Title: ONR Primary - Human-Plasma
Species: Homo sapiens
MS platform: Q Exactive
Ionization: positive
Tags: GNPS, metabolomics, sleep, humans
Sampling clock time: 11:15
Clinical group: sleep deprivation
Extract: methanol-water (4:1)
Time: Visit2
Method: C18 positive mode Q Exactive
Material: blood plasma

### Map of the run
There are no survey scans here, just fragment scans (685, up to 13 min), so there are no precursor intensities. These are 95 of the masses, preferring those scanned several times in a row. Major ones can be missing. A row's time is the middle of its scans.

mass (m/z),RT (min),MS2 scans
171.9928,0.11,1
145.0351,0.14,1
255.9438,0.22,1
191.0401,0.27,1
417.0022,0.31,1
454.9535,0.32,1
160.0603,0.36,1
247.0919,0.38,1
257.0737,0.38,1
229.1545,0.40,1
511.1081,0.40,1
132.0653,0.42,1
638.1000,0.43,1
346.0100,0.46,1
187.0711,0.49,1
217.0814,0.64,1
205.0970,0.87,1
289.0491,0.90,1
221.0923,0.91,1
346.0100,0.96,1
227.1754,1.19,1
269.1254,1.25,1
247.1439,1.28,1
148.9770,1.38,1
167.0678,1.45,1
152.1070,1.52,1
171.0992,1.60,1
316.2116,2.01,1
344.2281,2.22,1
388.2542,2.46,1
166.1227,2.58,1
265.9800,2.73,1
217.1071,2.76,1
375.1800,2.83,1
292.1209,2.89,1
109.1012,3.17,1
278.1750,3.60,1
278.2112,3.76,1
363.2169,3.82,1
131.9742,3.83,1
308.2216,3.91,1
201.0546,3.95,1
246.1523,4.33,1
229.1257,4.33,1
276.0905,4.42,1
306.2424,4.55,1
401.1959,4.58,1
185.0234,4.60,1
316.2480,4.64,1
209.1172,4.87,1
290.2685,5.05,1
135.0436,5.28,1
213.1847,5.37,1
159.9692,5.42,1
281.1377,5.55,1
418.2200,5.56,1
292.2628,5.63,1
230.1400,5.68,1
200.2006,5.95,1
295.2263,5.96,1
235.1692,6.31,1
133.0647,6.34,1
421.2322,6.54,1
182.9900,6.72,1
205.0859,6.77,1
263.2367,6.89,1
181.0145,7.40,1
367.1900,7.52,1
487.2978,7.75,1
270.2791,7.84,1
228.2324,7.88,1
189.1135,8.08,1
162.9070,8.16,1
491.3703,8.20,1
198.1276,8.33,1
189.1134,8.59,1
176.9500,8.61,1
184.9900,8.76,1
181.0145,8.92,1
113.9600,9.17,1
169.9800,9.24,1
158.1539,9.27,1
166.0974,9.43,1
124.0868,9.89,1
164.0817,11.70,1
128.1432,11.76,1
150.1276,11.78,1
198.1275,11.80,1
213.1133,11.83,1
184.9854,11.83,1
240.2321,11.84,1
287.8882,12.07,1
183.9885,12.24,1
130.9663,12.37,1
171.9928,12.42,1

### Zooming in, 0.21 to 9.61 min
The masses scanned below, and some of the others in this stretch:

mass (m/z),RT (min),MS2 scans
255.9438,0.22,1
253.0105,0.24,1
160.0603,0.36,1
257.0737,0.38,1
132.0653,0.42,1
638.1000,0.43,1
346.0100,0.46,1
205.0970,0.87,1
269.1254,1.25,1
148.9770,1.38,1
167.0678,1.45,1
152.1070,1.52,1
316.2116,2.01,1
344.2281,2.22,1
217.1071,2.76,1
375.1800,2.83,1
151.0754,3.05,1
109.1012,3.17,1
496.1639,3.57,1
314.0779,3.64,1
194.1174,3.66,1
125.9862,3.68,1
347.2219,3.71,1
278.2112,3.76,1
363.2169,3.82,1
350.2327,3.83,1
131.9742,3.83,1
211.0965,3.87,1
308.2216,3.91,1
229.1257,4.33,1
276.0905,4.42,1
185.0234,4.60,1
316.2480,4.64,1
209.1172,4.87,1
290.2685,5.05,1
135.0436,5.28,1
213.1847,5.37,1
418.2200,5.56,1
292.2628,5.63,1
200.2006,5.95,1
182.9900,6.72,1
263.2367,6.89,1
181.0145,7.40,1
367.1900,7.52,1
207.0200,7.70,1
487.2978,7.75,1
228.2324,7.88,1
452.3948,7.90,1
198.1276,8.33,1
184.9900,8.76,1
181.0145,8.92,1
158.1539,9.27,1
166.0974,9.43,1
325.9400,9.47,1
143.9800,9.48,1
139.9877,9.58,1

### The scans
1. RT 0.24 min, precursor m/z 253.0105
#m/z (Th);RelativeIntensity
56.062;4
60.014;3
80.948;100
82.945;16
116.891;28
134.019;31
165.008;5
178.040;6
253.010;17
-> Reads as inorganic or metal-containing ion. (p = 0.80)

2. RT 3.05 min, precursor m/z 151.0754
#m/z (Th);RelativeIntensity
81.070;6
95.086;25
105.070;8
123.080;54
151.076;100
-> C9H11O2+; most likely C9H10O2 as [M+H]+. No structure assigned. (p = 0.70).
Ranked candidates for C9H10O2 [M+H]+: 2-Ethyl-4-(2-furanyl)-2-propenal, CCC(C=O)=Cc1ccco1: 0.12; 2-methyl-3-(3-methylfuran-2-yl)prop-2-enal, CC(C=O)=Cc1occc1C: 0.06; other: 0.82
Peaks: 81.070 C6H9+ (C3H2O2 lost); 95.086 C7H11+ (C2O2 lost); 105.070 C8H9+ (CH2O2 lost); 123.080 C8H11O+ (CO lost); 151.076 precursor

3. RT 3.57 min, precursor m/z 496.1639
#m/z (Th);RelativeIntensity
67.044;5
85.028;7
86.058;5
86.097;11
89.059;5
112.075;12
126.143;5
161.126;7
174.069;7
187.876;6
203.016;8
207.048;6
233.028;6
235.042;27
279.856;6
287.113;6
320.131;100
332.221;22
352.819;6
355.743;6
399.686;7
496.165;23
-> Losses from the precursor: C6H8O6 to 320.131. Low-mass fragments fit 112.075 C6H10NO+, 89.059 C4H9O2+, 86.097 C5H12N+, 85.028 C4H5O2+. No confident formula. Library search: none.

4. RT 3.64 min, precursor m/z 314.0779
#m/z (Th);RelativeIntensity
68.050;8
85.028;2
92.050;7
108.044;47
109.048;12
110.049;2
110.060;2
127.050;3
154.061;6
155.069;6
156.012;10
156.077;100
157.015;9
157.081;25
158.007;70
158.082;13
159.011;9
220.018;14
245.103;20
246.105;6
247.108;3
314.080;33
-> Low-mass fragments fit 156.077 C6H10N3O2+, 108.044 C6H6NO+, 92.050 C6H6N+, 68.050 C4H6N+. No confident formula. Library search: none.

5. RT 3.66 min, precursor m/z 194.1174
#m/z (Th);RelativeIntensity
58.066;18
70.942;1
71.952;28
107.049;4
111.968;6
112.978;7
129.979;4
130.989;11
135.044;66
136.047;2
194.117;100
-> C11H16NO2+; most likely C11H16NO2 as [M]+. No structure assigned. (p = 0.81).
Ranked candidates for C11H16NO2 [M]+: (4-carboxyphenyl)methyl-trimethylazanium, C[N+](C)(C)Cc1ccc(C(=O)O)cc1: 0.48; (3-carboxyphenyl)methyl-trimethylazanium, C[N+](C)(C)Cc1cccc(C(=O)O)c1: 0.03; other: 0.49
Peaks: 58.066 C3H8N+; 107.049 C7H7O+ (C4H9NO lost); 135.044 C8H7O2+ (C3H9N lost); 194.117 precursor

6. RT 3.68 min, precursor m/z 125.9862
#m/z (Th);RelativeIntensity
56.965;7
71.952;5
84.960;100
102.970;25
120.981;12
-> Probably not a sample metabolite as such: calcium adduct ion, CaC3H4NO2+. (p = 0.65)

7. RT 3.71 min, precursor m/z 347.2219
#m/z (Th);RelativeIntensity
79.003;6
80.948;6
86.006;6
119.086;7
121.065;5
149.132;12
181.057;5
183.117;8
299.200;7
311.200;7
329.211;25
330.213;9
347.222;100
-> C21H31O4+; most likely C21H30O4 as [M+H]+. No structure assigned. (p = 0.88).
Ranked candidates: Corticosterone, CC12CCC(=O)C=C1CCC1C2C(O)CC2(C)C(C(=O)CO)CCC12 as [M+H]+: 0.40; C=C1C(=O)C23C(C)C1CCC2C12COC3(O)CC1C(C)(C)CCC2O as [M+H]+: 0.12; Tetrahydrocortisone, CC12CCC(O)CC1CCC1C2C(=O)CC2(C)C1CCC2(O)C(=O)CO as [M+H-H2O]+: 0.10; 19-Hydroxydeoxycorticosterone, CC12CCC3C(CCC4=CC(=O)CCC43CO)C1CCC2C(=O)CO as [M+H]+: 0.08; C=C1C(=O)C23C(O)CC4C(C)(C=O)CCCC4(CC)C2CCC1C3O as [M+H]+: 0.04; other: 0.26
Peaks: 119.086 C9H11+; 121.065 C8H9O+; 149.132 C11H17+; 183.117 C14H15+; 299.200 C20H27O2+ (CH4O2 lost); 311.200 C21H27O2+ (2 H2O lost); 329.211 C21H29O3+ (H2O lost); 347.222 precursor

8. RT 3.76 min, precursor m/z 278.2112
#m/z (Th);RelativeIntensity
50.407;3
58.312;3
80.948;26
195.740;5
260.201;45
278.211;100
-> Composition C17H28NO2+; not identified further. (p = 0.99).
Peaks: 260.201 C17H26NO+ (H2O lost); 278.211 precursor

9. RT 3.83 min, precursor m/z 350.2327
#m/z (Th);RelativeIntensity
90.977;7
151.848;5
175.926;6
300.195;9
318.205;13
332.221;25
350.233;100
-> C20H32NO4+; most likely C20H31NO4 as [M+H]+. No structure assigned. (p = 0.86).
Peaks: 300.195 C19H26NO2+; 332.221 C20H30NO3+ (H2O lost); 350.233 precursor

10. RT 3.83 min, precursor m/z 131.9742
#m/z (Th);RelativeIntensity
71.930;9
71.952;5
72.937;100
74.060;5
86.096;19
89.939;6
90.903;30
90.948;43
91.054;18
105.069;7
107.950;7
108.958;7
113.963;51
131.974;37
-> Reads as inorganic or metal-containing ion. (p = 0.80)

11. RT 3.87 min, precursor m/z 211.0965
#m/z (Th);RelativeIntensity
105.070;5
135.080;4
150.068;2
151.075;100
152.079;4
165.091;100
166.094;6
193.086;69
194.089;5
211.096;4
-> [M+H]+ of C11H14O4; a weak lead is 3-(3,5-dimethoxyphenyl)propanoic acid, COc1cc(CCC(=O)O)cc(OC)c1 or something close to it. (p = 0.51). Likely class: Phenylpropanoic acids.
Ranked candidates for C11H14O4 [M+H]+: 3-(3,5-dimethoxyphenyl)propanoic acid, COc1cc(CCC(=O)O)cc(OC)c1: 0.38; other: 0.62
Peaks: 105.070 C8H9+; 135.080 C9H11O+ (C2H4O3 lost); 151.075 C9H11O2+ (C2H4O2 lost); 165.091 C10H13O2+ (CH2O2 lost); 193.086 C11H13O3+ (H2O lost); 211.096 precursor

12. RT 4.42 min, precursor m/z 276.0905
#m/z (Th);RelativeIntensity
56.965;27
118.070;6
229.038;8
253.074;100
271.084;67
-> Reads as metal adduct ion. (p = 0.69)

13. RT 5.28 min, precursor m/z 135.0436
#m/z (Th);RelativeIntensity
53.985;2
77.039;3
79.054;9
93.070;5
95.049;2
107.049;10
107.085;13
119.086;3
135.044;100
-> Composition C8H7O2+; not identified further. (p = 1.00).
Peaks: 77.039 C6H5+ (C2H2O2 lost); 79.054 C6H7+ (C2O2 lost); 107.049 C7H7O+ (CO lost); 135.044 precursor

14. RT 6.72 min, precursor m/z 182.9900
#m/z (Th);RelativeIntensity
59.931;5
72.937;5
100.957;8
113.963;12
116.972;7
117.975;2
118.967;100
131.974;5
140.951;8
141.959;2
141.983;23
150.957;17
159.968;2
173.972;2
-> Reads as inorganic or metal-containing ion. (p = 0.80)

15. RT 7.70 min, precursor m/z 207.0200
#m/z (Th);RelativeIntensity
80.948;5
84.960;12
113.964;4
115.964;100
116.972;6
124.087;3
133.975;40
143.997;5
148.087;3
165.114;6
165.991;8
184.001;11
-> Reads as inorganic or metal-containing ion. This scan alone may not settle the call. (p = 0.78)

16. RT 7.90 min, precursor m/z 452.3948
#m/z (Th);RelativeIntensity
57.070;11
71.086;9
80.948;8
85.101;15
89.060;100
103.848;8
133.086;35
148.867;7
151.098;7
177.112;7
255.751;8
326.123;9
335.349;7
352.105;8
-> [M+NH4]+ of C24H50O6; a weak lead is CCCCCCCCCCCCCCOCCOCCOCCOCCOCCO or something close to it. (p = 0.63). Likely class: Organooxygen compounds.
Peaks: 57.070 C4H9+; 71.086 C5H11+; 85.101 C6H13+

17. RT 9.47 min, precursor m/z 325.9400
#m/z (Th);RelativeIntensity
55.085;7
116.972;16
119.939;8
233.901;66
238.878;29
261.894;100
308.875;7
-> Reads as inorganic or metal-containing ion. (p = 0.80)

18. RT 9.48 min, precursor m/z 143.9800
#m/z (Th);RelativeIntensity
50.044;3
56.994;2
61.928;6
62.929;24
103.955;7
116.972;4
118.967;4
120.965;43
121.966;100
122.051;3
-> Reads as inorganic or metal-containing ion. (p = 0.80)

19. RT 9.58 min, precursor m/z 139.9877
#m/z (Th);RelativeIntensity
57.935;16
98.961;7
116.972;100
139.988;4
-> Reads as inorganic or metal-containing ion. (p = 0.80)

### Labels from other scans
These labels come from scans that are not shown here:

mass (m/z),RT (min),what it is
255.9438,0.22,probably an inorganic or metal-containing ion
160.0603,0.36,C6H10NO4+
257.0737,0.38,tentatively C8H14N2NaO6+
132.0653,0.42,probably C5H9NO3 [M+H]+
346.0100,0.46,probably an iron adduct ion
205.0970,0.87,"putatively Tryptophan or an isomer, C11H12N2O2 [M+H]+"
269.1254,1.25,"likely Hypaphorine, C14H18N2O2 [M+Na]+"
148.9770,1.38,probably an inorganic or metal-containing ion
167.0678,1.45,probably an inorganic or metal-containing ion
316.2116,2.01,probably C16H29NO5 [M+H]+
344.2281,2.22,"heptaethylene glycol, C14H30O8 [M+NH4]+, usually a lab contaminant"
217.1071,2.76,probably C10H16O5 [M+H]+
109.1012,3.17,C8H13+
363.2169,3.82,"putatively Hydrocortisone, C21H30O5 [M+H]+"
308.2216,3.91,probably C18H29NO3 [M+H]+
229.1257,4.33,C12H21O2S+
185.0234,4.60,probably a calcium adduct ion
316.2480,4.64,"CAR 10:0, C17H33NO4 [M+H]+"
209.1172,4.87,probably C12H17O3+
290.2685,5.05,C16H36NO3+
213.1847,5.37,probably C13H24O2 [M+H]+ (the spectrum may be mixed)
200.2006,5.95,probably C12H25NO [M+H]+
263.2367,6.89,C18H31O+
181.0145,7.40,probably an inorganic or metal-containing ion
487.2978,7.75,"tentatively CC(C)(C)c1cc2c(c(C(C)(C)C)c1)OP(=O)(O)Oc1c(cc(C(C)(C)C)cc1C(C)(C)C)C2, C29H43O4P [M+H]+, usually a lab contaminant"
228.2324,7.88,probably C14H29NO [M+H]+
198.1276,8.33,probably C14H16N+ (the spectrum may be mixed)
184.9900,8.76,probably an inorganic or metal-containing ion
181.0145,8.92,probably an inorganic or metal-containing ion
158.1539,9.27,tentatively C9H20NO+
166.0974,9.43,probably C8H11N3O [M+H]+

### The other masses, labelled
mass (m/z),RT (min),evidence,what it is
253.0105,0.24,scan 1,probably an inorganic or metal-containing ion
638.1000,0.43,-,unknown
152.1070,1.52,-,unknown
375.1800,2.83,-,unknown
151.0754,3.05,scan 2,probably C9H10O2 [M+H]+
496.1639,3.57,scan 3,unknown
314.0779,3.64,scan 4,unknown
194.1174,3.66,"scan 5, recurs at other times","probably C11H16NO2 [M]+ (perhaps background, or a peak's tail)"
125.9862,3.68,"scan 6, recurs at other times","probably a calcium adduct ion (perhaps background, or a peak's tail)"
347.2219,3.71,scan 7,probably C21H30O4 [M+H]+
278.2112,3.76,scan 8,C17H28NO2+
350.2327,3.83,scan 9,probably C20H31NO4 [M+H]+
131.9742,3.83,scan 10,probably an inorganic or metal-containing ion
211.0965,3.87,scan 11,"tentatively 3-(3,5-dimethoxyphenyl)propanoic acid or an isomer, C11H14O4 [M+H]+"
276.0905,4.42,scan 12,probably a metal adduct ion
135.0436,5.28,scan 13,C8H7O2+
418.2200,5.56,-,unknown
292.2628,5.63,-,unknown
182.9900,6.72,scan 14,probably an inorganic or metal-containing ion
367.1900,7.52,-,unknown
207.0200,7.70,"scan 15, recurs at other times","probably an inorganic or metal-containing ion (perhaps background, or a peak's tail)"
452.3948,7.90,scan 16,"tentatively CCCCCCCCCCCCCCOCCOCCOCCOCCOCCO or an isomer, C24H50O6 [M+NH4]+, usually a lab contaminant"
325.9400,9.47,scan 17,probably an inorganic or metal-containing ion
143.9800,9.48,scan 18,probably an inorganic or metal-containing ion
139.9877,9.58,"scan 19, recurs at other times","probably an inorganic or metal-containing ion (perhaps background, or a peak's tail)"